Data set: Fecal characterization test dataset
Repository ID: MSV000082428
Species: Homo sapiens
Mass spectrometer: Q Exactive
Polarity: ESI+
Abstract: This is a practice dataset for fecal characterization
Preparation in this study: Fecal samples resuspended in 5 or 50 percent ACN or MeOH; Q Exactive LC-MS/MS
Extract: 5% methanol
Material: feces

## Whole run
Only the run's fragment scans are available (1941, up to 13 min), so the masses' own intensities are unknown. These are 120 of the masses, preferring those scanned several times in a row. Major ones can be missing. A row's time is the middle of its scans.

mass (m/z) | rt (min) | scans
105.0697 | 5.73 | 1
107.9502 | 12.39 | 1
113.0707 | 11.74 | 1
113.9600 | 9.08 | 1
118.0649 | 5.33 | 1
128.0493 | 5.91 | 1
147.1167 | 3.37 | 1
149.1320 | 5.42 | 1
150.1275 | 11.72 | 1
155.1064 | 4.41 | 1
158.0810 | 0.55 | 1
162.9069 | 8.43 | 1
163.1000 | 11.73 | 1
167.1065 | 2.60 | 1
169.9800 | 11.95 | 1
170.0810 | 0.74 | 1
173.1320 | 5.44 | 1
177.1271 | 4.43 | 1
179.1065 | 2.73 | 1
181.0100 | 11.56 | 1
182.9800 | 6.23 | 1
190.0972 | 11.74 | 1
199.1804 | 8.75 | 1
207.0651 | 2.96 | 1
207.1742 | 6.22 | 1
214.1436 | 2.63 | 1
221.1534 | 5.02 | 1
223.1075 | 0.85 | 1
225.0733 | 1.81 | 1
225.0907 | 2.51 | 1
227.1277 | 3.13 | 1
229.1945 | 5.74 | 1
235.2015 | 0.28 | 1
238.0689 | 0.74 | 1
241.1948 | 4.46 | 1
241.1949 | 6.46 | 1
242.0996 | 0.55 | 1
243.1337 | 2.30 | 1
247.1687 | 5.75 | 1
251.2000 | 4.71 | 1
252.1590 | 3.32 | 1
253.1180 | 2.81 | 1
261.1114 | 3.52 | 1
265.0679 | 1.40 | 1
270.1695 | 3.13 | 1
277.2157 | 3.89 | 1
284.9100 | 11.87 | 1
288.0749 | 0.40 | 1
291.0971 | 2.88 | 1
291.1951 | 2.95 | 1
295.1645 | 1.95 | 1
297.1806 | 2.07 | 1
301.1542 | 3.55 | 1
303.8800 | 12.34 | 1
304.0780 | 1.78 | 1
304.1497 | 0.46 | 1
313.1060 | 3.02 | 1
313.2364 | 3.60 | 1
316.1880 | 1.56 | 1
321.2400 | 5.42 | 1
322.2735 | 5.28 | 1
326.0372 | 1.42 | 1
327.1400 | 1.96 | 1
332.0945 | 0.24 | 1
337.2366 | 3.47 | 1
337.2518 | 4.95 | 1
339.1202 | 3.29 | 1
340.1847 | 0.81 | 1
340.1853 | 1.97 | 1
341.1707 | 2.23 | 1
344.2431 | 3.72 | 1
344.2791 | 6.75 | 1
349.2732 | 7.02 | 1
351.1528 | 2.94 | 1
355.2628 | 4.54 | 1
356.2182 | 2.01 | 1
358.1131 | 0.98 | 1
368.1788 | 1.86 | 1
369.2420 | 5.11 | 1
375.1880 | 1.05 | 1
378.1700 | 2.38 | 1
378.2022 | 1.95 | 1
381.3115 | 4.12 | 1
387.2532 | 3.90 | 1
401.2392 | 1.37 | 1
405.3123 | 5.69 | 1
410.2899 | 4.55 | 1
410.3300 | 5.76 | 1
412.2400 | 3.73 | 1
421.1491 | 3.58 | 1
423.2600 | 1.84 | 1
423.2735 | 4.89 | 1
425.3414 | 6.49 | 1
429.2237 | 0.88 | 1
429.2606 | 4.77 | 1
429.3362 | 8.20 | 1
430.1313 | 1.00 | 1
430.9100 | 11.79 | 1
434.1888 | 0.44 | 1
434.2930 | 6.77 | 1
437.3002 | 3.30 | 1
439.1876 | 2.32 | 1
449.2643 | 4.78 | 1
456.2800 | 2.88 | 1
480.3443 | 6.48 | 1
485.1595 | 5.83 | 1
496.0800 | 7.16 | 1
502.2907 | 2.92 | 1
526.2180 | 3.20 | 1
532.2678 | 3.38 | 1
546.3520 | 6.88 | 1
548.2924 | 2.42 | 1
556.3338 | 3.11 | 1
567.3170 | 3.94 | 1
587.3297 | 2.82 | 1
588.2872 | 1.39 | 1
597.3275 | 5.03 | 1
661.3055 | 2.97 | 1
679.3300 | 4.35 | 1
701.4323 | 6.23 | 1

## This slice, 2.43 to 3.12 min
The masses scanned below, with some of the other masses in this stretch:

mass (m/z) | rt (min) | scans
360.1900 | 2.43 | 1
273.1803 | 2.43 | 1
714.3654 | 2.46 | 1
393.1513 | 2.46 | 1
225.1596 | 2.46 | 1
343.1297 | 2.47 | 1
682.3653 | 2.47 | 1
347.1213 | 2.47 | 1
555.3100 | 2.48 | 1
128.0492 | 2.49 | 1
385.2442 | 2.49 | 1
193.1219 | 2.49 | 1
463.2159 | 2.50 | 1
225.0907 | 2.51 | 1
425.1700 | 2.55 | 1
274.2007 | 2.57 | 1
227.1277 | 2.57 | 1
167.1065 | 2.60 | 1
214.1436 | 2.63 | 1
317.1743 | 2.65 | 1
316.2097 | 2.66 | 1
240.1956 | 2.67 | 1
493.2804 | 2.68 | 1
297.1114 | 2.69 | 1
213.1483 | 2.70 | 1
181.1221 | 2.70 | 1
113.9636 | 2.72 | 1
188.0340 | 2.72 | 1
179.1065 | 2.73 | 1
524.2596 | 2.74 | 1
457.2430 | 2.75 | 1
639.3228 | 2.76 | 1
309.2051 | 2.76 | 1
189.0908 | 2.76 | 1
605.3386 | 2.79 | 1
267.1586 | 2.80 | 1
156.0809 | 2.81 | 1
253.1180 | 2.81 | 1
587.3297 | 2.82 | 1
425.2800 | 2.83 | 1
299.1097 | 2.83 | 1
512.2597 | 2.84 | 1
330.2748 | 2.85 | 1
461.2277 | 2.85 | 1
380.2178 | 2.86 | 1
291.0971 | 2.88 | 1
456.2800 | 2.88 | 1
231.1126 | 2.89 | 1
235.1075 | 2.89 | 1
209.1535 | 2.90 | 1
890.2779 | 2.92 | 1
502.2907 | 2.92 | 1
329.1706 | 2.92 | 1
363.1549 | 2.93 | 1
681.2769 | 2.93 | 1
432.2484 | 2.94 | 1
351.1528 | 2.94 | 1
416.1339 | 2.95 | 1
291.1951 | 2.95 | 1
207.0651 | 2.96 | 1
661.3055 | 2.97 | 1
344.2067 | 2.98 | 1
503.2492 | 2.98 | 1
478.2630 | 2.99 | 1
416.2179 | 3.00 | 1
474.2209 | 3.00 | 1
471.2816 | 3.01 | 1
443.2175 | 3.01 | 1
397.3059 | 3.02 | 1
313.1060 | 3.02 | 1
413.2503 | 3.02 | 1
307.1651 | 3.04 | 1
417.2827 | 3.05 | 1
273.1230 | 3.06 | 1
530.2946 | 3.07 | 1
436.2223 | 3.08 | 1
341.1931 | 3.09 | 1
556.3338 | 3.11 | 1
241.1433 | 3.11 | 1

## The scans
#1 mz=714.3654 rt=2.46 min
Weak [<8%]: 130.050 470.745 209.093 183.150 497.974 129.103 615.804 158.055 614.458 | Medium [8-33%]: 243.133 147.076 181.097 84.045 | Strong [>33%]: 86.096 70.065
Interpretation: C31H52N7O12+; most likely C31H51N7O12 as [M+H]+. No structure assigned. Estimated probability 0.80. Class: Polypeptides.
Peak assignments:
70.065 C4H8N+
84.045 C4H6NO+
86.096 C5H12N+
129.103 C6H13N2O+
130.050 C5H8NO3+
147.076 C5H11N2O3+
158.055 C5H8N3O3+
181.097 C9H13N2O2+
183.150 C10H19N2O+
209.093 C10H13N2O3+
243.133 C11H19N2O4+

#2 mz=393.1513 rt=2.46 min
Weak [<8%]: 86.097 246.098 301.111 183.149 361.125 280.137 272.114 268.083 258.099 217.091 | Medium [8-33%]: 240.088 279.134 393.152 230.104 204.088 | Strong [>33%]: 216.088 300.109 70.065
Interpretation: [M+H]+ of C16H20N6O6; best candidate, uncertain: COC(=O)NC(C(=O)OC)C(O)Cc1c(C)nc2n(C)c3nc[nH]c3c(=O)n12. Estimated probability 0.64.
Peak assignments:
70.065 C4H8N+
86.097 C5H12N+
204.088 C9H10N5O+
216.088 C10H10N5O+
230.104 C11H12N5O+
240.088 C12H10N5O+
246.098 C11H12N5O2+
258.099 C12H12N5O2+
268.083 C13H10N5O2+
279.134 C14H19N2O4+
300.109 C14H14N5O3+ loss of C2H7NO3
361.125 C15H17N6O5+ loss of CH4O
393.152 C16H21N6O6+ (precursor)
Candidates for C16H20N6O6 [M+H]+, with the chance of each:
COC(=O)NC(C(=O)OC)C(O)Cc1c(C)nc2n(C)c3nc[nH]c3c(=O)n12: 64%
COC(=O)NC(CC(O)c1c(C)nc2n(C)c3nc[nH]c3c(=O)n12)C(=O)OC (in silico): 3%
something else: 33%

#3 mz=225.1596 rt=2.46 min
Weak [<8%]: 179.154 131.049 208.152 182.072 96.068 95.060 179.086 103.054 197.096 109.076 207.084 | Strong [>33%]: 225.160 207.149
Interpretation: C12H21N2O2+; most likely C12H20N2O2 as [M+H]+. No structure assigned. Estimated probability 0.95.
Peak assignments:
179.154 C11H19N2+ loss of CH2O2
207.149 C12H19N2O+ loss of H2O
225.160 C12H21N2O2+ (precursor)
Candidates for C12H20N2O2 [M+H]+, with the chance of each:
8-(1-methylimidazol-2-yl)octanoic acid, Cn1ccnc1CCCCCCCC(=O)O: 15%
something else: 85%

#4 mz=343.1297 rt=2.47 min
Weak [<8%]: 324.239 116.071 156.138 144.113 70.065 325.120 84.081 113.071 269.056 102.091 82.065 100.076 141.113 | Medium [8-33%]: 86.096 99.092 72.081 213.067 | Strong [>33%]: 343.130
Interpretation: Mass differences fit H2O to 325.120. Small ions: 144.113 C6H14N3O+, 141.113 C6H13N4+, 116.071 C5H10NO2+, 113.071 C5H9N2O+, 102.091 C5H12NO+, 100.076 C5H10NO+, 99.092 C5H11N2+, 86.096 C5H12N+, 84.081 C5H10N+, 82.065 C5H8N+, 72.081 C4H10N+, 70.065 C4H8N+. No formula scored well. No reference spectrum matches.

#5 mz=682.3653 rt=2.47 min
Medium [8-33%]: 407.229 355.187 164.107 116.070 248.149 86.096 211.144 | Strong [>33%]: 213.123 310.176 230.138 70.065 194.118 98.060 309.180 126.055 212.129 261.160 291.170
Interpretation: Small ions: 164.107 C10H14NO+, 126.055 C6H8NO2+, 116.070 C5H10NO2+, 98.060 C5H8NO+, 86.096 C5H12N+, 70.065 C4H8N+. No formula scored well. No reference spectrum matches.

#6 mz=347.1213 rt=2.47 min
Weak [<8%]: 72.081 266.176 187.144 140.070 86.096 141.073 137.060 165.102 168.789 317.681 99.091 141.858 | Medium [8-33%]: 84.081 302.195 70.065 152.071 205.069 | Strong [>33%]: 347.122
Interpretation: [M+Na]+ of C15H20N2O6, probably Quinoxalinedione + 2Methyl +, Cc1cc2[nH]c(=O)c(=O)n(CC(O)C(O)C(O)CO)c2cc1C. Estimated probability 0.76. Class: Diazanaphthalenes. Another ion of the same compound would help confirm this.
Peak assignments:
70.065 C4H8N+
72.081 C4H10N+
84.081 C5H10N+
86.096 C5H12N+
99.091 C5H11N2+
137.060 C8H9O2+
140.070 C7H10NO2+
152.071 C8H10NO2+
165.102 C9H13N2O+
205.069 C6H14NaO6+
347.122 C15H20N2NaO6+ (precursor)

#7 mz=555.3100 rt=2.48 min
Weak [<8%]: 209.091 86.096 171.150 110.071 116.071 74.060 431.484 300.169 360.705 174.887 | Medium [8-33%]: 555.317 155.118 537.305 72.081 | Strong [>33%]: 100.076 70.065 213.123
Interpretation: Small ions: 155.118 C8H15N2O+, 110.071 C5H8N3+, 100.076 C5H10NO+, 86.096 C5H12N+, 72.081 C4H10N+, 70.065 C4H8N+. No formula scored well. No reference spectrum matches.

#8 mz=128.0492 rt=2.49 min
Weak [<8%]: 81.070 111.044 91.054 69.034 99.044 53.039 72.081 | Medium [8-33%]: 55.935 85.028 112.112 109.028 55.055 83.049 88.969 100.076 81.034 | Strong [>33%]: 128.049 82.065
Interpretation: The ion is C9H6N+. Another ion of the same compound would help confirm this.

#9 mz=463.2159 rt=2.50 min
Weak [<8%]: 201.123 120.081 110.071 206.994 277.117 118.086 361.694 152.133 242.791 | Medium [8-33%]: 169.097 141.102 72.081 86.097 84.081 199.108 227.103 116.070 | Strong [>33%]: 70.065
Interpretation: Small ions: 169.097 C8H13N2O2+, 141.102 C7H13N2O+, 120.081 C8H10N+, 118.086 C5H12NO2+, 116.070 C5H10NO2+, 110.071 C5H8N3+, 86.097 C5H12N+, 84.081 C5H10N+, 72.081 C4H10N+, 70.065 C4H8N+. No formula scored well. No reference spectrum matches.

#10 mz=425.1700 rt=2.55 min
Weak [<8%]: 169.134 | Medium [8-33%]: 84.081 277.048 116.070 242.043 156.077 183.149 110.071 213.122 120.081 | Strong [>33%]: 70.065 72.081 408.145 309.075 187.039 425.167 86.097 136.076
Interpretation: C23H25N2O6+; most likely C23H24N2O6 as [M+H]+. No structure assigned. This scan alone may not settle the call. Estimated probability 0.79.
Peak assignments:
70.065 C4H8N+
72.081 C4H10N+
84.081 C5H10N+
86.097 C5H12N+
116.070 C5H10NO2+
120.081 C8H10N+
136.076 C8H10NO+
169.134 C9H17N2O+
187.039 C11H7O3+
277.048 C17H9O4+
309.075 C18H13O5+
408.145 C23H22NO6+ loss of NH3
425.167 C23H25N2O6+ (precursor)

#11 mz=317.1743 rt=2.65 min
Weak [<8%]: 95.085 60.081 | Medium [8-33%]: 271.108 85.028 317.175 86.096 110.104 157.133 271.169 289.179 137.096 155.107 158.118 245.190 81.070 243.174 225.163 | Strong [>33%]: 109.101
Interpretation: Mass differences fit CO to 289.179, CH2O2 to 271.169. Small ions: 158.118 C8H16NO2+, 157.133 C8H17N2O+, 155.107 C9H15O2+, 137.096 C9H13O+, 109.101 C8H13+, 95.085 C7H11+, 86.096 C5H12N+, 85.028 C4H5O2+, 81.070 C6H9+, 60.081 C3H10N+. No formula scored well. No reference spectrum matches.

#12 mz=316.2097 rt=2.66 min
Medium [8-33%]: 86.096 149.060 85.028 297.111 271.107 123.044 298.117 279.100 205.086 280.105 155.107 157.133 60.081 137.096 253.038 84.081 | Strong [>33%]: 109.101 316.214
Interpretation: Small ions: 157.133 C8H17N2O+, 109.101 C8H13+, 86.096 C5H12N+, 85.028 C4H5O2+, 84.081 C5H10N+, 60.081 C3H10N+. No formula scored well. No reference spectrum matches.

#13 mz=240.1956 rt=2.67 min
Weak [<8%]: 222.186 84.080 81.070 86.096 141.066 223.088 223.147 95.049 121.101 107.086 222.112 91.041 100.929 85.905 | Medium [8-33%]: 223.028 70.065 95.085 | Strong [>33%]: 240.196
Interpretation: Best ion formula, uncertain: C14H26NO2+. Estimated probability 0.75.
Peak assignments:
70.065 C4H8N+
81.070 C6H9+
84.080 C5H10N+
86.096 C5H12N+
91.041 C6H5N+•
95.049 C6H7O+
95.085 C7H11+
107.086 C8H11+
121.101 C9H13+
222.186 C14H24NO+ loss of H2O
240.196 C14H26NO2+ (precursor)

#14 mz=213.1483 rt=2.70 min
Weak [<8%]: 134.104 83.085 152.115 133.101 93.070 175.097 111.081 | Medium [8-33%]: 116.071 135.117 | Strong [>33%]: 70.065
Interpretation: Small ions: 135.117 C10H15+. No formula scored well. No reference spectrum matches.

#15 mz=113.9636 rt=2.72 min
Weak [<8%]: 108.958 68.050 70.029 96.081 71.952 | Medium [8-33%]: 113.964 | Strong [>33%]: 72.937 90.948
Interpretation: Reads as iron adduct ion (FeC2H4NO+). Estimated probability 0.97.

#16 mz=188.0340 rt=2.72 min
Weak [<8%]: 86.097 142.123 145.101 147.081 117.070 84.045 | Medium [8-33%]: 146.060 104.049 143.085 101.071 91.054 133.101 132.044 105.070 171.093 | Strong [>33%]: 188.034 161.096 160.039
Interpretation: Mass differences fit CO to 160.039. No formula scored well. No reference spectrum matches.

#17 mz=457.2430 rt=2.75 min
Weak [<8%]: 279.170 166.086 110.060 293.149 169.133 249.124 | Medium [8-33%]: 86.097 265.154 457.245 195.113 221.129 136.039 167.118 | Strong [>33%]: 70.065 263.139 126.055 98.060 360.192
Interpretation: C24H33N4O5+; most likely C24H32N4O5 as [M+H]+. No structure assigned. Estimated probability 0.87. Class: Polypeptides. This scan alone may not settle the call.
Peak assignments:
70.065 C4H8N+
86.097 C5H12N+
98.060 C5H8NO+
110.060 C6H8NO+
126.055 C6H8NO2+
136.039 C7H6NO2+
166.086 C9H12NO2+
167.118 C9H15N2O+
195.113 C10H15N2O2+
221.129 C12H17N2O2+
263.139 C14H19N2O3+
265.154 C14H21N2O3+
279.170 C15H23N2O3+
360.192 C19H26N3O4+ loss of C5H7NO
457.245 C24H33N4O5+ (precursor)
Candidates for C24H32N4O5 [M+H]+, with the chance of each:
O=C(O)C(Cc1ccccc1)NC(=O)C1CCCN1C(=O)C1CCCN1C(=O)C1CCCN1 (in silico): 18%
something else: 82%

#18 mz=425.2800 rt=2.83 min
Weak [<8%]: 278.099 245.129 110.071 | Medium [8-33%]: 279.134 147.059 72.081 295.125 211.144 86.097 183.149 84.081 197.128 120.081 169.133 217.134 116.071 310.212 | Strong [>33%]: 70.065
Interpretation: Small ions: 169.133 C9H17N2O+, 120.081 C8H10N+, 116.071 C5H10NO2+, 86.097 C5H12N+, 84.081 C5H10N+, 72.081 C4H10N+, 70.065 C4H8N+. Formula candidates: C26H37N2O3+, score 0.11. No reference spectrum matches.

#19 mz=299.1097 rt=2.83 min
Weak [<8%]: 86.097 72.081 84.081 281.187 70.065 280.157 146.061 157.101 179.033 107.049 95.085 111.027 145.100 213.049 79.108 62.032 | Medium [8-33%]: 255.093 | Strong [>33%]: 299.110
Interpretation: Small ions: 157.101 C12H13+, 107.049 C7H7O+, 95.085 C7H11+, 86.097 C5H12N+, 84.081 C5H10N+, 72.081 C4H10N+, 70.065 C4H8N+. No formula scored well. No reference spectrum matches.

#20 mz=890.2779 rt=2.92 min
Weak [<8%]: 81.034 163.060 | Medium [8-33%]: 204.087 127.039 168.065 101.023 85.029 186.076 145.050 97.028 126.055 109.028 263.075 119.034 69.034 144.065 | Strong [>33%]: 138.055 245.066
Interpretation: Small ions: 168.065 C8H10NO3+, 145.050 C6H9O4+, 144.065 C6H10NO3+, 138.055 C7H8NO2+, 127.039 C6H7O3+, 126.055 C6H8NO2+, 119.034 C4H7O4+, 109.028 C6H5O2+, 101.023 C4H5O3+, 97.028 C5H5O2+, 85.029 C4H5O2+, 69.034 C4H5O+. No formula scored well. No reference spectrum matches.

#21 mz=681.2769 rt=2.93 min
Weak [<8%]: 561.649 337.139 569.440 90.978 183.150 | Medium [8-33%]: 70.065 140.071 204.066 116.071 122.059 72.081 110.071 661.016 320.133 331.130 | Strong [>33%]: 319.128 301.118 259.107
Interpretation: Small ions: 140.071 C7H10NO2+, 116.071 C5H10NO2+, 110.071 C5H8N3+, 72.081 C4H10N+, 70.065 C4H8N+. No formula scored well. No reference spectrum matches.

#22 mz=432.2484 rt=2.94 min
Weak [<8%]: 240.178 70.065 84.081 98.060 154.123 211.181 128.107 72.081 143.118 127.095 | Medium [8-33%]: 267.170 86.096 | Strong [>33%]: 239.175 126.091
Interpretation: Best ion formula, uncertain: C23H34N3O5+. Another ion of the same compound would help confirm this. Estimated probability 0.87.
Peak assignments:
70.065 C4H8N+
84.081 C5H10N+
86.096 C5H12N+
126.091 C7H12NO+
239.175 C13H23N2O2+
267.170 C14H23N2O3+

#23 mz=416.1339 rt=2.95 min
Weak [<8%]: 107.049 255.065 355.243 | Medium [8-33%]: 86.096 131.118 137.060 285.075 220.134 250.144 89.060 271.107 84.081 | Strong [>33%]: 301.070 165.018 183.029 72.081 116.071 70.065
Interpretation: Formula candidates: C21H22NO8+, score 0.85. Under C21H22NO8+: assigned ions: 301.070 C16H13O6+, 285.075 C16H13O5+, 255.065 C15H11O4+, 220.134 C13H18NO2+, 183.029 C8H7O5+, 165.018 C8H5O4+, 137.060 C8H9O2+, 107.049 C7H7O+, 89.060 C4H9O2+. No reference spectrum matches.

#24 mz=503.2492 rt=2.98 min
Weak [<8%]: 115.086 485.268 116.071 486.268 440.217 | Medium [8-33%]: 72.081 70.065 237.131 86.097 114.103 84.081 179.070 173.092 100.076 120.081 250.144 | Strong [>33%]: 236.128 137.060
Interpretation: Small ions: 173.092 C7H13N2O3+, 120.081 C8H10N+, 115.086 C5H11N2O+, 114.103 C5H12N3+, 100.076 C5H10NO+, 86.097 C5H12N+, 84.081 C5H10N+, 72.081 C4H10N+, 70.065 C4H8N+. Formula candidates: C25H35N4O7+, score 0.12. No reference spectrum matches.

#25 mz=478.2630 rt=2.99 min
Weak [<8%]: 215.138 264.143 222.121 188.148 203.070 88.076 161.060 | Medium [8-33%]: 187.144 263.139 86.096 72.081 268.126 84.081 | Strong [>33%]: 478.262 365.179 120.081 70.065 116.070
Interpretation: Best ion formula, uncertain: C21H37N5NaO6+. Another ion of the same compound would help confirm this. Estimated probability 0.60.
Peak assignments:
70.065 C4H8N+
72.081 C4H10N+
84.081 C5H10N+
86.096 C5H12N+
88.076 C4H10NO+
116.070 C5H10NO2+
120.081 C8H10N+
161.060 C10H9O2+
187.144 C9H19N2O2+
203.070 C12H11O3+
215.138 C10H19N2O3+
222.121 C9H17N3NaO2+
263.139 C14H19N2O3+
365.179 C15H26N4NaO5+
478.262 C21H37N5NaO6+ (precursor)

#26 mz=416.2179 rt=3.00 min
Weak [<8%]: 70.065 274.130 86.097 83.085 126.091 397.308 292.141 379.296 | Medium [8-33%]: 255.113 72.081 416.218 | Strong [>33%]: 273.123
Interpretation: Small ions: 86.097 C5H12N+, 72.081 C4H10N+, 70.065 C4H8N+. Formula candidates: C22H30N3O5+, score 0.35. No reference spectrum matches.

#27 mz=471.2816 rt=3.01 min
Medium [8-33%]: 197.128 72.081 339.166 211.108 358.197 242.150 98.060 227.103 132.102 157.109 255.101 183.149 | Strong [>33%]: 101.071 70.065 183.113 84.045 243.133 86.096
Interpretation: Small ions: 157.109 C6H13N4O+, 132.102 C6H14NO2+, 101.071 C4H9N2O+, 98.060 C5H8NO+, 86.096 C5H12N+, 84.045 C4H6NO+, 72.081 C4H10N+, 70.065 C4H8N+. No formula scored well. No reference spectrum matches.

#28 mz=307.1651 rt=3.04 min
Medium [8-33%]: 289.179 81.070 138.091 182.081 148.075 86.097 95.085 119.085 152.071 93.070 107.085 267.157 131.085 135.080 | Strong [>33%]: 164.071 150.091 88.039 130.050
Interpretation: Formula candidates: C16H23N2O4+, score 0.64. The first would be C16H22N2O4 as [M+H]+. Under C16H23N2O4+: peaks explained: 182.081 C9H12NO3+, 164.071 C9H10NO2+, 152.071 C8H10NO2+, 150.091 C9H12NO+, 148.075 C9H10NO+, 138.091 C8H12NO+, 135.080 C9H11O+, 131.085 C10H11+, 130.050 C5H8NO3+, 119.085 C9H11+, 107.085 C8H11+, 95.085 C7H11+, 93.070 C7H9+, 88.039 C3H6NO2+, 86.097 C5H12N+, 81.070 C6H9+. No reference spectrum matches.

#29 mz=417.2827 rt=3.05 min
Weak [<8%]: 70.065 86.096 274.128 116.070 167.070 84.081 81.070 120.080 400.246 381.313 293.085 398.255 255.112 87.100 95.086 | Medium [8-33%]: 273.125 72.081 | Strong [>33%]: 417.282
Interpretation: Small ions: 120.080 C8H10N+, 116.070 C5H10NO2+, 95.086 C7H11+, 86.096 C5H12N+, 84.081 C5H10N+, 81.070 C6H9+, 72.081 C4H10N+, 70.065 C4H8N+. No formula scored well. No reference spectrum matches.

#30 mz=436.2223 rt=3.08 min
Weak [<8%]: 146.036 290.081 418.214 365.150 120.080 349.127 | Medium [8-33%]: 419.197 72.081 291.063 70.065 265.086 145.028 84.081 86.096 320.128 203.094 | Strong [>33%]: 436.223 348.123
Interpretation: C25H30N3O4+; most likely C25H29N3O4 as [M+H]+. No structure assigned. Estimated probability 0.87.
Peak assignments:
70.065 C4H8N+
72.081 C4H10N+
84.081 C5H10N+
86.096 C5H12N+
120.080 C8H10N+
145.028 C9H5O2+
203.094 C12H13NO2+•
265.086 C17H13O3+
290.081 C18H12NO3+
291.063 C16H9N3O3+•
320.128 C20H18NO3+
348.123 C21H18NO4+ loss of C4H12N2
365.150 C21H21N2O4+ loss of C4H9N
418.214 C25H28N3O3+ loss of H2O
419.197 C25H27N2O4+ loss of NH3
436.223 C25H30N3O4+ (precursor)
Candidates for C25H29N3O4 [M+H]+, with the chance of each:
Cadabicine, O=C1C=Cc2ccc(O)c(c2)Oc2ccc(cc2)C=CC(=O)NCCCNCCCCN1: 22%
O=C1C=Cc2ccc(cc2)Oc2cc(ccc2O)C=CC(=O)NCCCNCCCCN1 (in silico): 6%
something else: 72%

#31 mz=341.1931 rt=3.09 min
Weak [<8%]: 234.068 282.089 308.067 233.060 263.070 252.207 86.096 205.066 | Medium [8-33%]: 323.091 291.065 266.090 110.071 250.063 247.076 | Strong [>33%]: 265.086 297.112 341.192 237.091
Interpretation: Small ions: 110.071 C5H8N3+, 86.096 C5H12N+. No formula scored well. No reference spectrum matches.

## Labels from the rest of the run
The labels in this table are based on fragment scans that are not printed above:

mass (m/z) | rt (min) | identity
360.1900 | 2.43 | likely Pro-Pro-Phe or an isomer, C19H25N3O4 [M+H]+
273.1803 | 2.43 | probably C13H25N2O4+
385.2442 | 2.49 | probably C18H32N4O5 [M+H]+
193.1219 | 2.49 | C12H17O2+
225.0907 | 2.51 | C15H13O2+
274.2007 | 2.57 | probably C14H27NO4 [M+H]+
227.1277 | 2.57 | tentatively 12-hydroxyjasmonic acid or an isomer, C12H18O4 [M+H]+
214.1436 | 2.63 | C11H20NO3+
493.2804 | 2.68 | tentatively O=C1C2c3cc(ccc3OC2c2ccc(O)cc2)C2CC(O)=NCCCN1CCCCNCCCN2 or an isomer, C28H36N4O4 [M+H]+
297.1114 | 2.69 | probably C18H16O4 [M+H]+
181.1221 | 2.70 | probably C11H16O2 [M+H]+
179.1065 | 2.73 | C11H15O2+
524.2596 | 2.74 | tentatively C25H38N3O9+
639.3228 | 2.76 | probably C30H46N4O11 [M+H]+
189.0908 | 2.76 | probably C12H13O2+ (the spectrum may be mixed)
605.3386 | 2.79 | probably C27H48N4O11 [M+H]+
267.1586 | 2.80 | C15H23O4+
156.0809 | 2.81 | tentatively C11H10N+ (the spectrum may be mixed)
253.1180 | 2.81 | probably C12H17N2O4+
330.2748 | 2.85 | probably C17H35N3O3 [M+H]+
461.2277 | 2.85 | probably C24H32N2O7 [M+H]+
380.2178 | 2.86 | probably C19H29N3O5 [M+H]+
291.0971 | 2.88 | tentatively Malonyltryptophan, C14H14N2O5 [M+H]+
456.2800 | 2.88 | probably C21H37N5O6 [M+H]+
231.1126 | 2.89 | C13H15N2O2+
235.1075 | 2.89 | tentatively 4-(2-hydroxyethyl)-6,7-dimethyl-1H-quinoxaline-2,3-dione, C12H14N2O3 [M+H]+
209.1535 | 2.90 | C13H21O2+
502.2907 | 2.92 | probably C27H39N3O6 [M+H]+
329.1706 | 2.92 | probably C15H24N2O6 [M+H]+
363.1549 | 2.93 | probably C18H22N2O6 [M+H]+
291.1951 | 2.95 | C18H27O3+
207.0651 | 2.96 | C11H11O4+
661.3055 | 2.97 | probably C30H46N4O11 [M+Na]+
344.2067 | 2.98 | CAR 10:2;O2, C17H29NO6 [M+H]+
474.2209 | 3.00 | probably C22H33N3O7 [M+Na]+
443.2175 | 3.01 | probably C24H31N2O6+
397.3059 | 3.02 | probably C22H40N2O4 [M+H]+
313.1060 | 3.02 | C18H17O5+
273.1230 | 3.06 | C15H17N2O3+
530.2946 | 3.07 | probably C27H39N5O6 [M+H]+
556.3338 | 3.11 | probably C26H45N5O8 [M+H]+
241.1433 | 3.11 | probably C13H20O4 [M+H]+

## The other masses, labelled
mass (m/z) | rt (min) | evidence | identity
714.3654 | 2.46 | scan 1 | probably C31H51N7O12 [M+H]+
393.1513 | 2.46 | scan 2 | tentatively COC(=O)NC(C(=O)OC)C(O)Cc1c(C)nc2n(C)c3nc[nH]c3c(=O)n12, C16H20N6O6 [M+H]+
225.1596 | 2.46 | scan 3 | probably C12H20N2O2 [M+H]+
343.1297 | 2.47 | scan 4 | unlabelled
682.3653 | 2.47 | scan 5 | unlabelled
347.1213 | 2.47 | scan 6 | likely Quinoxalinedione + 2Methyl +, C15H20N2O6 [M+Na]+
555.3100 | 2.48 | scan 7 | unlabelled
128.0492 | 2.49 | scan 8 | probably C9H6N+
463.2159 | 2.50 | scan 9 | unlabelled
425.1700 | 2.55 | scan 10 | probably C23H24N2O6 [M+H]+
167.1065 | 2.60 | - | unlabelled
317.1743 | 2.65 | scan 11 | unlabelled
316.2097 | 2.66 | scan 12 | unlabelled
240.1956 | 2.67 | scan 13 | tentatively C14H26NO2+
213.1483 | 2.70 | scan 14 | unlabelled
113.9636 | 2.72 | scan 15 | probably an iron adduct ion
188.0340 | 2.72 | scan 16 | unlabelled
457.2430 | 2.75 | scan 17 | probably C24H32N4O5 [M+H]+
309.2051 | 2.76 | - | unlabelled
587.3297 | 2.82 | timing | probably [M+H-H2O]+ of the molecule that gives 605.3386 (C27H48N4O11)
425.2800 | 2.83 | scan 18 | unlabelled
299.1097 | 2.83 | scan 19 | unlabelled
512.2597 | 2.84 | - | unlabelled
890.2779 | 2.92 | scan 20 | unlabelled
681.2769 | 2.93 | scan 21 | unlabelled
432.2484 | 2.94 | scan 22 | tentatively C23H34N3O5+
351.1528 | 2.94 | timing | probably [M+Na]+ of the molecule that gives 329.1706 (C15H24N2O6)
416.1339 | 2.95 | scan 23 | unlabelled
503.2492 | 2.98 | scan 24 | unlabelled
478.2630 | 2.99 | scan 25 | tentatively C21H37N5NaO6+
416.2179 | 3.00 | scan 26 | unlabelled
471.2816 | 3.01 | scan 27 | unlabelled
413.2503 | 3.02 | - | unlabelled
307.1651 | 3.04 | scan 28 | unlabelled
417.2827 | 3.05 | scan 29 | unlabelled
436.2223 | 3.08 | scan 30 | probably C25H29N3O4 [M+H]+
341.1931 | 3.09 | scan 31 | unlabelled

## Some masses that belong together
- At 2.79 min, 2 masses probably come from one molecule, C27H48N4O11: 605.3386 [M+H]+ and 587.3297 [M+H-H2O]+.
- At 2.92 min, 2 masses probably come from one molecule, C15H24N2O6: 329.1706 [M+H]+ and 351.1528 [M+Na]+.